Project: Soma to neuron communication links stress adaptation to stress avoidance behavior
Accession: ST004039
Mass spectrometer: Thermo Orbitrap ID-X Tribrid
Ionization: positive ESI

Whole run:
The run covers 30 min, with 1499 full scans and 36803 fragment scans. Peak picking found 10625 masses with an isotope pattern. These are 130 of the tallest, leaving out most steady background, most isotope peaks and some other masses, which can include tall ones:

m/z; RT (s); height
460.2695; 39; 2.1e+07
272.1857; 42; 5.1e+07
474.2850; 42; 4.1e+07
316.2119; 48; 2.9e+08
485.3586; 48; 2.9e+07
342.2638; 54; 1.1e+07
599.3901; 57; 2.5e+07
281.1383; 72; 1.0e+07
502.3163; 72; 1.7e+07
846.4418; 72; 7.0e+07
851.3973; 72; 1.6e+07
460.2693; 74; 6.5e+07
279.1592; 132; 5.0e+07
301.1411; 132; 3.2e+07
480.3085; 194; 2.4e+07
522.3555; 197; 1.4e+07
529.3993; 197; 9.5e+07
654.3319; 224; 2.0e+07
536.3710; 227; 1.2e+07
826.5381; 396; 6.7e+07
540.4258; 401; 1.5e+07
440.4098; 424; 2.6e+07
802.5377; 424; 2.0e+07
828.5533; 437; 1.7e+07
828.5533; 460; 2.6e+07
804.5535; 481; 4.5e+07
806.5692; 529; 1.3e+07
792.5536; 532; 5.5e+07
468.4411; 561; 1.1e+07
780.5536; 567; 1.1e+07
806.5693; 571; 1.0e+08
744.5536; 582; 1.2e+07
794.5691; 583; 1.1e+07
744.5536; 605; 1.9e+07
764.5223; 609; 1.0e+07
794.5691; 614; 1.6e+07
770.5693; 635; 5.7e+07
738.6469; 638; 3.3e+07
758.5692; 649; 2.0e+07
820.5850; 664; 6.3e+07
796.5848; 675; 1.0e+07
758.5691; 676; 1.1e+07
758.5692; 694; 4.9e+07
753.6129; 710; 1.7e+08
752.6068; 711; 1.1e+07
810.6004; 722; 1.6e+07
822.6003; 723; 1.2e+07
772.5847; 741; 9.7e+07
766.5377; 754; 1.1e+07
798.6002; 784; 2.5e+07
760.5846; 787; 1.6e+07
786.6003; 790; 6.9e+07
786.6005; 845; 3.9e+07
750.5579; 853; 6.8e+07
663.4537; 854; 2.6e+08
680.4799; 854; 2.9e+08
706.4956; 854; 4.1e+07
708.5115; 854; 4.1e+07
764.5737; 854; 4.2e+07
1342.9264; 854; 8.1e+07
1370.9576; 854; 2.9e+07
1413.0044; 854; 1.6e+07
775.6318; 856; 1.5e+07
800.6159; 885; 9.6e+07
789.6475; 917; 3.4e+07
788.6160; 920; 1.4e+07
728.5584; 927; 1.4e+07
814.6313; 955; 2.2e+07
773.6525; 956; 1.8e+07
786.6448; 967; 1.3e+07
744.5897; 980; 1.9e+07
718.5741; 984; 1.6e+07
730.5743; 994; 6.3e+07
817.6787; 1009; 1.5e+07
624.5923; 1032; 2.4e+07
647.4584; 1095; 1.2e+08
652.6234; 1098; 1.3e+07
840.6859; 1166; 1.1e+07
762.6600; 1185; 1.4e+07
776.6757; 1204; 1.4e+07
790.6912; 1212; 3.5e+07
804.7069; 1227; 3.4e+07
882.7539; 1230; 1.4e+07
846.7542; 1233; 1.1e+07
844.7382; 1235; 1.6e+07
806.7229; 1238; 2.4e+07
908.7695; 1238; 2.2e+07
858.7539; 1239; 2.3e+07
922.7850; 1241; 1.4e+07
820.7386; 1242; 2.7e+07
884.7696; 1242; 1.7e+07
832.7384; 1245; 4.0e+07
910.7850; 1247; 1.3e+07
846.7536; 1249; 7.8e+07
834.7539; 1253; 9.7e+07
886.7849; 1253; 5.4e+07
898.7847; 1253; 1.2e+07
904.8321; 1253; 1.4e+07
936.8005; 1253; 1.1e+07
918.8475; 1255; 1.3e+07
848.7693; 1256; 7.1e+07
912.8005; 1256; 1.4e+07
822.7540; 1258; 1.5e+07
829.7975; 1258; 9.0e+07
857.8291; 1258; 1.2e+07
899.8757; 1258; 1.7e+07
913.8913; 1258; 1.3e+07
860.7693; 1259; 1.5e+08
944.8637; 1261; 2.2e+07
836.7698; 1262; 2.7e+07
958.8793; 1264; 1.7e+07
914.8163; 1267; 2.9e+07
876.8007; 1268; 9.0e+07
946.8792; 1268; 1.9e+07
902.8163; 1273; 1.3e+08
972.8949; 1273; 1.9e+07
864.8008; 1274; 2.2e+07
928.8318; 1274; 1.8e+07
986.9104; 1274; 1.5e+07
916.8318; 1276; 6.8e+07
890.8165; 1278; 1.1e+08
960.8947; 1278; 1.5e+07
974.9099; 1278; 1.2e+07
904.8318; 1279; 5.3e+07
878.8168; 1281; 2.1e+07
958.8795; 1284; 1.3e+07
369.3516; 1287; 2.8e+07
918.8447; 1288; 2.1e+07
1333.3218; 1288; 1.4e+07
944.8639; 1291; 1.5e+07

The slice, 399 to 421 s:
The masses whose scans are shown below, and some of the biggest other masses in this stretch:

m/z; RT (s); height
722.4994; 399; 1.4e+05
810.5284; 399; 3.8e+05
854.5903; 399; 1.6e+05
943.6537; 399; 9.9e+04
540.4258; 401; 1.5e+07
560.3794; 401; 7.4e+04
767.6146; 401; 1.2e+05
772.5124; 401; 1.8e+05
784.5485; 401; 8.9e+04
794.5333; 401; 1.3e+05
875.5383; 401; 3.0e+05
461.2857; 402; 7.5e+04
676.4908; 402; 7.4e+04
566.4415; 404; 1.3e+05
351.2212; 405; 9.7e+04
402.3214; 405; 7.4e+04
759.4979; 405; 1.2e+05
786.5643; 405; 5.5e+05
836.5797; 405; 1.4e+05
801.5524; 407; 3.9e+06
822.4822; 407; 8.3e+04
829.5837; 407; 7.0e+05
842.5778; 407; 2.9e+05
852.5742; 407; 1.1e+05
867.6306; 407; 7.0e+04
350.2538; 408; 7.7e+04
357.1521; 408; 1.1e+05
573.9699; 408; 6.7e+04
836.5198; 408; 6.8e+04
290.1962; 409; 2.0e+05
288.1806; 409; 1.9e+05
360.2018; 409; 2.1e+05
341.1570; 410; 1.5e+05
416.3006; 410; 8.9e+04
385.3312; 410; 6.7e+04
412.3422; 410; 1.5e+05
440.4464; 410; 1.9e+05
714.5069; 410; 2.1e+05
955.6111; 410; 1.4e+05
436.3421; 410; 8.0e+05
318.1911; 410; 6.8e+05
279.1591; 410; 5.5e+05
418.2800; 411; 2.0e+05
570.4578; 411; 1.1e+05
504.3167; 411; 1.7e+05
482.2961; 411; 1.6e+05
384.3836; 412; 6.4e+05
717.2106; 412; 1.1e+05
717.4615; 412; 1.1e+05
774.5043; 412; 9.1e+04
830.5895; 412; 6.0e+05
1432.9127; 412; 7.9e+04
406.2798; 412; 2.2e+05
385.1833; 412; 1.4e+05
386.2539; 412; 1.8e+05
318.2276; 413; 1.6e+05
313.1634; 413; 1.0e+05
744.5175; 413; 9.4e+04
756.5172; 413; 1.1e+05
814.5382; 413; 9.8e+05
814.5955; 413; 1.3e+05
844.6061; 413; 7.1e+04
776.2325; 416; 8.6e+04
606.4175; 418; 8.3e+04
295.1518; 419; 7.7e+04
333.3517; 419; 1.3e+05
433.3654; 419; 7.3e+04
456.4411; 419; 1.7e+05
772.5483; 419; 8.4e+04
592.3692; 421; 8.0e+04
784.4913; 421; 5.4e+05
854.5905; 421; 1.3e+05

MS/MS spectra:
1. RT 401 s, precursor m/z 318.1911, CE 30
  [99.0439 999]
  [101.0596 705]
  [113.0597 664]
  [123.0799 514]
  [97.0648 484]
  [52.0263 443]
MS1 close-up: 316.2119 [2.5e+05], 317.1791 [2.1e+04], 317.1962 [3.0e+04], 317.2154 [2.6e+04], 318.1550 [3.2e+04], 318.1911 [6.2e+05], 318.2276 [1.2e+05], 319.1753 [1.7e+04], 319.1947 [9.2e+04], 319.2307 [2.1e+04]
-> Ion formula probably C15H28NO6+.
Peak formulas, by exact mass:
- 97.0648 C6H9O+
- 99.0439 C5H7O2+
- 101.0596 C5H9O2+
- 113.0597 C6H9O2+
- 123.0799 C8H11O+

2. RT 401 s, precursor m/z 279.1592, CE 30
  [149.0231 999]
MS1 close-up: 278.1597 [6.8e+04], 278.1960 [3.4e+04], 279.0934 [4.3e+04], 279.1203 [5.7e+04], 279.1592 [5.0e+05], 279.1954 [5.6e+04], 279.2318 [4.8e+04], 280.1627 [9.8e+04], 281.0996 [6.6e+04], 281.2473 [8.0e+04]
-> Ion formula C16H23O4+; adduct and structure open.
Peak formulas, by exact mass:
- 149.0231 C8H5O3+
Structure candidates for C16H22O4 [M+H]+, most likely first:
- 26% Dibutyl phthalate, CCCCOC(=O)c1ccccc1C(=O)OCCCC
- 12% Diisobutyl phthalate, CC(C)COC(=O)c1ccccc1C(=O)OCC(C)C
- 9% Octyl hydrogen phthalate, CCCCCCCCOC(=O)c1ccccc1C(=O)O
- 53% not listed

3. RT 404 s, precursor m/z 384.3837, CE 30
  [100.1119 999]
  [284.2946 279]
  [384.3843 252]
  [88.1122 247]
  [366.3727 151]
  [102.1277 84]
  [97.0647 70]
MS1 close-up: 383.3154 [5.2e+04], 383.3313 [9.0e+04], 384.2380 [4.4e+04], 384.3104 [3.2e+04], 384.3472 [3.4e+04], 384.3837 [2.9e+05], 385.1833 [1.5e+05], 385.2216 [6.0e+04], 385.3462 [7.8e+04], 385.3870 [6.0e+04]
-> C24H50NO2+; most likely C24H49NO2 as [M+H]+. No structure assigned. Likely class: Fatty Acyls. The spectrum may be mixed.
Peak formulas, by exact mass:
- 88.1122 C5H14N+
- 97.0647 C6H9O+
- 100.1119 C6H14N+
- 102.1277 C6H16N+
- 284.2946 C18H38NO+
- 366.3727 C24H48NO+ (H2O lost)
- 384.3843 precursor

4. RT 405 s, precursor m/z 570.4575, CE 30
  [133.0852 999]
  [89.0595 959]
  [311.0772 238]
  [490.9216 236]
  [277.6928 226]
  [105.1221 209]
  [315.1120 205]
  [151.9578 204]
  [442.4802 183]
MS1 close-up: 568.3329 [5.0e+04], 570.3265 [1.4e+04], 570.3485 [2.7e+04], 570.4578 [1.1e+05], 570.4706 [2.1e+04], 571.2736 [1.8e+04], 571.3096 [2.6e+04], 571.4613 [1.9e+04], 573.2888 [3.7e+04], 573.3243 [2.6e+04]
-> C29H64NO9+; most likely C29H60O9 as [M+NH4]+. No structure assigned. A better scan would help confirm this.
Peak formulas, by exact mass:
- 89.0595 C4H9O2+
- 133.0852 C6H13O3+

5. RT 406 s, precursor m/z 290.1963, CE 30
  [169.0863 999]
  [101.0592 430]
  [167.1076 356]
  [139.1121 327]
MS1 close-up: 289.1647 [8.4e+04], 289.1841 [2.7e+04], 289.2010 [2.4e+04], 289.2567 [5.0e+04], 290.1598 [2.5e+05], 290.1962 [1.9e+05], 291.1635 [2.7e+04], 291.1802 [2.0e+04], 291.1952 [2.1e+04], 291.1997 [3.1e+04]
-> Ion formula probably C14H28NO5+. A better scan would help confirm this. Some main peaks are unassigned, so the spectrum may be mixed. The spectrum may be mixed.

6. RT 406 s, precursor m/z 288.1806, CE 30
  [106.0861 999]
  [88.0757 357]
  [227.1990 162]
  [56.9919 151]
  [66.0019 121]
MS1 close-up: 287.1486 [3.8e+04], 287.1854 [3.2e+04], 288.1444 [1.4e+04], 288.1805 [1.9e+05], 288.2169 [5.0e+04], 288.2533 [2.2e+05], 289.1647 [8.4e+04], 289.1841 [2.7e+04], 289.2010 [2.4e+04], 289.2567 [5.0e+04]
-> Ion formula C14H26NO5+; adduct and structure open. A better scan would help confirm this. The spectrum may be mixed.
Peak formulas, by exact mass:
- 88.0757 C4H10NO+
- 106.0861 C4H12NO2+

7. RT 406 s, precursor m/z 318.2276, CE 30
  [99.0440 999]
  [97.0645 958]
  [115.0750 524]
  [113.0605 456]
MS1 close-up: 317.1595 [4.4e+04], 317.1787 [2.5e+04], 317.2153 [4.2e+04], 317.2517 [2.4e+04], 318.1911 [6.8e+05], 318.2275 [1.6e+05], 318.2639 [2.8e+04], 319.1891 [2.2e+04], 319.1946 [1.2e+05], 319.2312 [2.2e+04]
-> Ion formula probably C16H32NO5+. The spectrum may be mixed.
Peak formulas, by exact mass:
- 97.0645 C6H9O+
- 99.0440 C5H7O2+
- 113.0605 C6H9O2+
- 115.0750 C6H11O2+

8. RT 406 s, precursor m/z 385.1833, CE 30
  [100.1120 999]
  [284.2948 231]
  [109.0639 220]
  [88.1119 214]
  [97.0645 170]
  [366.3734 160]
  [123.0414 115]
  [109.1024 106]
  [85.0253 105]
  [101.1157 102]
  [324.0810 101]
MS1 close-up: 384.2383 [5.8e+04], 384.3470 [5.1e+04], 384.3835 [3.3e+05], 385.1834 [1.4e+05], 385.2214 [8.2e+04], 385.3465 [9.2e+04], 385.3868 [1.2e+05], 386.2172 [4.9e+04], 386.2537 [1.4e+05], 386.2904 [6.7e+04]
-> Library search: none. No confident formula. Low-mass fragments fit 100.1120 C6H14N+, 97.0645 C6H9O+, 88.1119 C5H14N+. The spectrum may be mixed.

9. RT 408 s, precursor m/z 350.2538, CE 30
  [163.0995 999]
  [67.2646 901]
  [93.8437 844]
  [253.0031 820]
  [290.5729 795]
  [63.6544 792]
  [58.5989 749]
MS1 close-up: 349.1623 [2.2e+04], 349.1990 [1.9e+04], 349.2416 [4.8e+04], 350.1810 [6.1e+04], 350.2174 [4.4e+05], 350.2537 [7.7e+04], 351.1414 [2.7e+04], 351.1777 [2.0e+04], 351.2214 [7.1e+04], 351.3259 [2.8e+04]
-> Ion formula probably C17H36NO6+. This ion alone may not settle the call. Some main peaks are unassigned, so the spectrum may be mixed. The spectrum may be mixed.

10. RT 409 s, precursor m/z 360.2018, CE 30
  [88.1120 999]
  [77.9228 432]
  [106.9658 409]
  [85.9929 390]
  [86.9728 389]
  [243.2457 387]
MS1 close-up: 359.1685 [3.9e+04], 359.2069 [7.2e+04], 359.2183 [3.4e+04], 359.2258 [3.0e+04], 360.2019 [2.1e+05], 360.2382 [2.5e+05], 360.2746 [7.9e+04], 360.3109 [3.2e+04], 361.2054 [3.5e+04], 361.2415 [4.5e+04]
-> Ion formula probably C17H30NO7+. This ion alone may not settle the call. Some main peaks are unassigned, so the spectrum may be mixed. The spectrum may be mixed.

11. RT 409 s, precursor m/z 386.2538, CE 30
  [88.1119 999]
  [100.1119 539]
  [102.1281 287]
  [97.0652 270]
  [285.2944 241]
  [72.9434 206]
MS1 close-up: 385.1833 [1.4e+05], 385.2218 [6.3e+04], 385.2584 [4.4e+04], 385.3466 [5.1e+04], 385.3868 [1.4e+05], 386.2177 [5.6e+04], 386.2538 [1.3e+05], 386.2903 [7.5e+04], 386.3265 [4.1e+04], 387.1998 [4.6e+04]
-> Ion formula probably C20H36NO6+. A better scan would help confirm this. The spectrum may be mixed.
Peak formulas, by exact mass:
- 88.1119 C5H14N+
- 97.0652 C6H9O+
- 100.1119 C6H14N+
- 102.1281 C6H16N+

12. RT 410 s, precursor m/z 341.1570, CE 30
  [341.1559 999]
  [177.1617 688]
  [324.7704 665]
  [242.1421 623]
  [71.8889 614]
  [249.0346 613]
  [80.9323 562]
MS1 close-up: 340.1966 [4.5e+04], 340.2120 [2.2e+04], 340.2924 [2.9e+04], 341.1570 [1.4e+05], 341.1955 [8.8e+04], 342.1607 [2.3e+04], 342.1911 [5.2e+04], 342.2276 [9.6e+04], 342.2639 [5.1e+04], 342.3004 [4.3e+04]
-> Ion formula probably C15H26NaO7+. This ion alone may not settle the call. Some main peaks are unassigned, so the spectrum may be mixed.

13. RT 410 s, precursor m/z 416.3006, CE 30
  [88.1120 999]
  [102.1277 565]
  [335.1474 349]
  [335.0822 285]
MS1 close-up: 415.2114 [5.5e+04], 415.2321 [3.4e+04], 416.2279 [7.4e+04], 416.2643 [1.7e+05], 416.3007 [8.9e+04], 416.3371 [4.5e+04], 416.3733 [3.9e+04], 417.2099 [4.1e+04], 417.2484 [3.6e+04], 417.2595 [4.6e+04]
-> Ion formula probably C22H42NO6+. A better scan would help confirm this. The spectrum may be mixed.
Peak formulas, by exact mass:
- 88.1120 C5H14N+
- 102.1277 C6H16N+

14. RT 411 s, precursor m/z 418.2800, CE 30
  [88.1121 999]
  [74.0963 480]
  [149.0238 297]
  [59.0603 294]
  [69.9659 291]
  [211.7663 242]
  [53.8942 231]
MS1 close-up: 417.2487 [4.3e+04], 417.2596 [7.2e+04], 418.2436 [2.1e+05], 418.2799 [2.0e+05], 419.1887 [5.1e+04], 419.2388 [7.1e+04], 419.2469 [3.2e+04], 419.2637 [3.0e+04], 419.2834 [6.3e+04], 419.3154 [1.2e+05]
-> Ion formula probably C21H40NO7+. A better scan would help confirm this. The spectrum may be mixed.
Peak formulas, by exact mass:
- 74.0963 C4H12N+
- 88.1121 C5H14N+
- 149.0238 C8H5O3+

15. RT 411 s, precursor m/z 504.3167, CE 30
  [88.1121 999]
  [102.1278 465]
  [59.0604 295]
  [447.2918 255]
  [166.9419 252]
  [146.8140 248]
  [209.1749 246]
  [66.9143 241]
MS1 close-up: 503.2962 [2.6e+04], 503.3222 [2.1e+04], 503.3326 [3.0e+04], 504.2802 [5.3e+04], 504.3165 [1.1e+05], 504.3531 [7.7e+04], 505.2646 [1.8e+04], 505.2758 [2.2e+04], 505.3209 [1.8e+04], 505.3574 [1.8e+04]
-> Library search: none. No confident formula. Low-mass fragments fit 102.1278 C6H16N+, 88.1121 C5H14N+, 59.0604 C2H7N2+. The spectrum may be mixed.

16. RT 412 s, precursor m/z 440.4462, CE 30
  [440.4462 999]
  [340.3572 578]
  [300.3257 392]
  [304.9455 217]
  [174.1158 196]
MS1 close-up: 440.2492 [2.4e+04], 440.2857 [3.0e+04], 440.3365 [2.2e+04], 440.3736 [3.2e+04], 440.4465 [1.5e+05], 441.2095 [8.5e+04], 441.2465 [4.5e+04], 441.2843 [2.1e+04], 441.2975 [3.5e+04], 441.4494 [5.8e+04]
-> Ion formula C28H58NO2+; adduct and structure open.
Peak formulas, by exact mass:
- 300.3257 C19H42NO+
- 340.3572 C22H46NO+
- 440.4462 precursor

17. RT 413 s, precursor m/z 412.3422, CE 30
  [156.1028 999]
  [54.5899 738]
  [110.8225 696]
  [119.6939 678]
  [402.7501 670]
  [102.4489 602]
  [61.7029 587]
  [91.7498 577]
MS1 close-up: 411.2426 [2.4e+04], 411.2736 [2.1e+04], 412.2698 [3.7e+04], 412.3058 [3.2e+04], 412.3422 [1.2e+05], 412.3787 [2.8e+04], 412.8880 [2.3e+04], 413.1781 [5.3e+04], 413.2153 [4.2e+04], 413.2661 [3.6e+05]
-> Ion formula C24H46NO4+; adduct and structure open. A better scan would help confirm this. Some main peaks are unassigned, so the spectrum may be mixed. The spectrum may be mixed.

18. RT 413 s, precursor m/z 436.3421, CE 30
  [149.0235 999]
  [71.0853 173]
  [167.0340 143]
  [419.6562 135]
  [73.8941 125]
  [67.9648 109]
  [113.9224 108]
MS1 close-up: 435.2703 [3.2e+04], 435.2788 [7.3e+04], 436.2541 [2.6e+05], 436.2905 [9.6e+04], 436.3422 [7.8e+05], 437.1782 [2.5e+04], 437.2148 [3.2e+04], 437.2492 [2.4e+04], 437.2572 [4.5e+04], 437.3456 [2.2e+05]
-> C26H46NO4+; most likely C26H42O4 as [M+NH4]+. No structure assigned. Likely class: Benzene and substituted derivatives.
Peak formulas, by exact mass:
- 71.0853 C5H11+
- 149.0235 C8H5O3+
- 167.0340 C8H7O4+
Structure candidates for C26H42O4 [M+NH4]+, most likely first:
- 11% Dinonyl phthalate, CCCCCCCCCOC(=O)c1ccccc1C(=O)OCCCCCCCCC
- 5% Octyl decyl phthalate, CCCCCCCCCCOC(=O)c1ccccc1C(=O)OCCCCCCCC
- 4% 1-O-heptyl 2-O-undecyl benzene-1,2-dicarboxylate, CCCCCCCCCCCOC(=O)c1ccccc1C(=O)OCCCCCCC
- 3% bis(2-ethylheptyl) benzene-1,2-dicarboxylate, CCCCCC(CC)COC(=O)c1ccccc1C(=O)OCC(CC)CCCCC
- 77% not listed

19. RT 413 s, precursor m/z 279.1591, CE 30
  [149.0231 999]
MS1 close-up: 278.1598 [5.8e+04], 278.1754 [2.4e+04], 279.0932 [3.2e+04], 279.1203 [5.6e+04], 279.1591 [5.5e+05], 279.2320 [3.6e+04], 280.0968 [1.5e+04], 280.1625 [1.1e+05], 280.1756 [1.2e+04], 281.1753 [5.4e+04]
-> Ion formula C16H23O4+; adduct and structure open.
Peak formulas, by exact mass:
- 149.0231 C8H5O3+
Structure candidates for C16H22O4 [M+H]+, most likely first:
- 26% Dibutyl phthalate, CCCCOC(=O)c1ccccc1C(=O)OCCCC
- 4% Diisobutyl phthalate, CC(C)COC(=O)c1ccccc1C(=O)OCC(C)C
- 3% Octyl hydrogen phthalate, CCCCCCCCOC(=O)c1ccccc1C(=O)O
- 67% not listed

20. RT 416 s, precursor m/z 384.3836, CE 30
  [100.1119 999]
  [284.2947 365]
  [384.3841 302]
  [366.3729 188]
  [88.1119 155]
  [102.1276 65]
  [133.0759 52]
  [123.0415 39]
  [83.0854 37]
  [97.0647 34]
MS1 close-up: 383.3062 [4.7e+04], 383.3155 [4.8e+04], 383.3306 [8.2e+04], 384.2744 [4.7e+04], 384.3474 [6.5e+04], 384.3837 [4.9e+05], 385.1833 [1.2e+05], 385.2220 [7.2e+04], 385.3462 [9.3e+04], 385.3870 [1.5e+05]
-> C24H50NO2+; most likely C24H49NO2 as [M+H]+. No structure assigned.
Peak formulas, by exact mass:
- 88.1119 C5H14N+
- 100.1119 C6H14N+
- 102.1276 C6H16N+
- 284.2947 C18H38NO+
- 366.3729 C24H48NO+ (H2O lost)
- 384.3841 precursor

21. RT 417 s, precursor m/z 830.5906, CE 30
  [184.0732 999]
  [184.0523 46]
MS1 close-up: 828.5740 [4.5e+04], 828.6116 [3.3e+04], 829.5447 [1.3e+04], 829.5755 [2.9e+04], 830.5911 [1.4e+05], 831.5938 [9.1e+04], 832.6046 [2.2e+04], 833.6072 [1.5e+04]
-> Ion formula probably C45H85NO10P+.
Peak formulas, by exact mass:
- 184.0732 C5H15NO4P+

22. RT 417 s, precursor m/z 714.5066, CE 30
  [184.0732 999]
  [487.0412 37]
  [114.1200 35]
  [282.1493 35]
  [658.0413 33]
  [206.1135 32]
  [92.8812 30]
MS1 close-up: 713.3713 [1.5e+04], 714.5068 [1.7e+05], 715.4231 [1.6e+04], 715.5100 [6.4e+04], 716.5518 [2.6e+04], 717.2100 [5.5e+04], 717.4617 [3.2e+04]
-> Ion formula probably C39H73NO8P+.
Peak formulas, by exact mass:
- 184.0732 C5H15NO4P+

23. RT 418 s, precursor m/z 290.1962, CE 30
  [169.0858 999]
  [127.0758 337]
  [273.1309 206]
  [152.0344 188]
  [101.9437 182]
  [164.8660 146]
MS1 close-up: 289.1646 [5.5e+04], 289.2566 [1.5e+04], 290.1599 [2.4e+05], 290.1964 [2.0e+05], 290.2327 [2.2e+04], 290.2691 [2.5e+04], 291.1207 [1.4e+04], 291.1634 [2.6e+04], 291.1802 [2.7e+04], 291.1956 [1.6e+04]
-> Ion formula probably C14H28NO5+. A better scan would help confirm this. Some main peaks are unassigned, so the spectrum may be mixed. The spectrum may be mixed.

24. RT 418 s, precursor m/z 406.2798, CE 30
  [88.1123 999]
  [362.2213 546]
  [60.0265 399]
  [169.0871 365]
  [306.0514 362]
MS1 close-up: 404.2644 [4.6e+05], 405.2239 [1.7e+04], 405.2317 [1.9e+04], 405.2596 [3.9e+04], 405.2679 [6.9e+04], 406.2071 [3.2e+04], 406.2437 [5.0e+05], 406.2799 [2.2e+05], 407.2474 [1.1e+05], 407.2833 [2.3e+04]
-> Ion formula probably C20H40NO7+. This ion alone may not settle the call. The spectrum may be mixed.

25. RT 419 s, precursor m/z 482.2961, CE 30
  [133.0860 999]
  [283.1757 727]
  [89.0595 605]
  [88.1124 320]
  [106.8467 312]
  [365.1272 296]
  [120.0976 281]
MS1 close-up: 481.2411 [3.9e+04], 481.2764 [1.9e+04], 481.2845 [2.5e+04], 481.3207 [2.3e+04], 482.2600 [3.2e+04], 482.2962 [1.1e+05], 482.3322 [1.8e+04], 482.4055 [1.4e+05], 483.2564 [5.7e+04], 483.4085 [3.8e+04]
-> Ion formula C22H44NO10+; adduct and structure open.
Peak formulas, by exact mass:
- 88.1124 C5H14N+
- 89.0595 C4H9O2+
- 133.0860 C6H13O3+
- 283.1757 C12H27O7+

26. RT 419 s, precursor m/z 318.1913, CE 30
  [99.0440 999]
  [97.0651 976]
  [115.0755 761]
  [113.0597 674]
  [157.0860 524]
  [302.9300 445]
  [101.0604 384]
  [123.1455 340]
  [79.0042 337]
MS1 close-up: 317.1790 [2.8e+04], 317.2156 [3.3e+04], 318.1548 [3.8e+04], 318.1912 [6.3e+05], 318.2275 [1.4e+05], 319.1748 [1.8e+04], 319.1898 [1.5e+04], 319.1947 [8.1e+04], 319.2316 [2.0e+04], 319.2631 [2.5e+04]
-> Ion formula C15H28NO6+; adduct and structure open.
Peak formulas, by exact mass:
- 97.0651 C6H9O+
- 99.0440 C5H7O2+
- 101.0604 C5H9O2+
- 113.0597 C6H9O2+
- 115.0755 C6H11O2+
- 157.0860 C8H13O3+

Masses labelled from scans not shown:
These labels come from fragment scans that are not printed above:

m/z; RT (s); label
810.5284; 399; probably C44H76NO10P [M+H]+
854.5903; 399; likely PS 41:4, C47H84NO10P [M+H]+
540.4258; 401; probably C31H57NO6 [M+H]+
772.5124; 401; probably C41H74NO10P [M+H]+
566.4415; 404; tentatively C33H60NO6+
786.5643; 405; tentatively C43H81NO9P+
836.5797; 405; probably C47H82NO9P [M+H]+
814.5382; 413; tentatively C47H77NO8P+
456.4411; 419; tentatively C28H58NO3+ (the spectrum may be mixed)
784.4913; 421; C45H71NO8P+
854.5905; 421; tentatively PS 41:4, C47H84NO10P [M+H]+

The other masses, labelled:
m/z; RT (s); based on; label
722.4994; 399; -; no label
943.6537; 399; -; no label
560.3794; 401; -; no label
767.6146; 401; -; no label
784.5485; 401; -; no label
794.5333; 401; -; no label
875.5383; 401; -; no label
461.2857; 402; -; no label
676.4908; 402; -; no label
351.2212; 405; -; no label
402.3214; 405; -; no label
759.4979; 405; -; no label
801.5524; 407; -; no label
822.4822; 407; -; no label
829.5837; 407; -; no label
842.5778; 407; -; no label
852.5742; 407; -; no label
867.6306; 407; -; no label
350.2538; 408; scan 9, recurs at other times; tentatively C17H36NO6+ (the spectrum may be mixed) (perhaps background, or a peak's tail)
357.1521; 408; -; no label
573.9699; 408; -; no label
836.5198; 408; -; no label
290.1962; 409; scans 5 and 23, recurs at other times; tentatively C14H28NO5+ (the spectrum may be mixed) (perhaps background, or a peak's tail)
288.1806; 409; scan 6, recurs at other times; probably C14H26NO5+ (the spectrum may be mixed) (perhaps background, or a peak's tail)
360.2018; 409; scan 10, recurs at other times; tentatively C17H30NO7+ (the spectrum may be mixed) (perhaps background, or a peak's tail)
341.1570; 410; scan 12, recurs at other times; tentatively C15H26NaO7+ (the spectrum may be mixed) (perhaps background, or a peak's tail)
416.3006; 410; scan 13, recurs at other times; tentatively C22H42NO6+ (the spectrum may be mixed) (perhaps background, or a peak's tail)
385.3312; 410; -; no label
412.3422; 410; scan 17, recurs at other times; probably C24H46NO4+ (the spectrum may be mixed) (perhaps background, or a peak's tail)
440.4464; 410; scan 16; C28H58NO2+
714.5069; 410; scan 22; tentatively C39H73NO8P+
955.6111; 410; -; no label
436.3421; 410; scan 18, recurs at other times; probably C26H42O4 [M+NH4]+ (perhaps background, or a peak's tail)
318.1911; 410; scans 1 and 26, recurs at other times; tentatively C15H28NO6+ (perhaps background, or a peak's tail)
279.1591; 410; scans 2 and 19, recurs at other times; C16H23O4+ (perhaps background, or a peak's tail)
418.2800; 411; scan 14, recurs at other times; tentatively C21H40NO7+ (the spectrum may be mixed) (perhaps background, or a peak's tail)
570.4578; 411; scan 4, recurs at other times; probably C29H60O9 [M+NH4]+ (perhaps background, or a peak's tail)
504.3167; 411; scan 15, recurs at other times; no label (perhaps background, or a peak's tail)
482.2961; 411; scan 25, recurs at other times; C22H44NO10+ (perhaps background, or a peak's tail)
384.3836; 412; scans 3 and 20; probably C24H49NO2 [M+H]+ (the spectrum may be mixed)
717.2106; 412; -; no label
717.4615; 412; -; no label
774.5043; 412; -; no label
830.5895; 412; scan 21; tentatively C45H85NO10P+
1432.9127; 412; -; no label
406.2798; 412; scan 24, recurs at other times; tentatively C20H40NO7+ (the spectrum may be mixed) (perhaps background, or a peak's tail)
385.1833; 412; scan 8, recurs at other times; no label (perhaps background, or a peak's tail)
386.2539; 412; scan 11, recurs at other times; tentatively C20H36NO6+ (the spectrum may be mixed) (perhaps background, or a peak's tail)
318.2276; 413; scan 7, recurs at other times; tentatively C16H32NO5+ (the spectrum may be mixed) (perhaps background, or a peak's tail)
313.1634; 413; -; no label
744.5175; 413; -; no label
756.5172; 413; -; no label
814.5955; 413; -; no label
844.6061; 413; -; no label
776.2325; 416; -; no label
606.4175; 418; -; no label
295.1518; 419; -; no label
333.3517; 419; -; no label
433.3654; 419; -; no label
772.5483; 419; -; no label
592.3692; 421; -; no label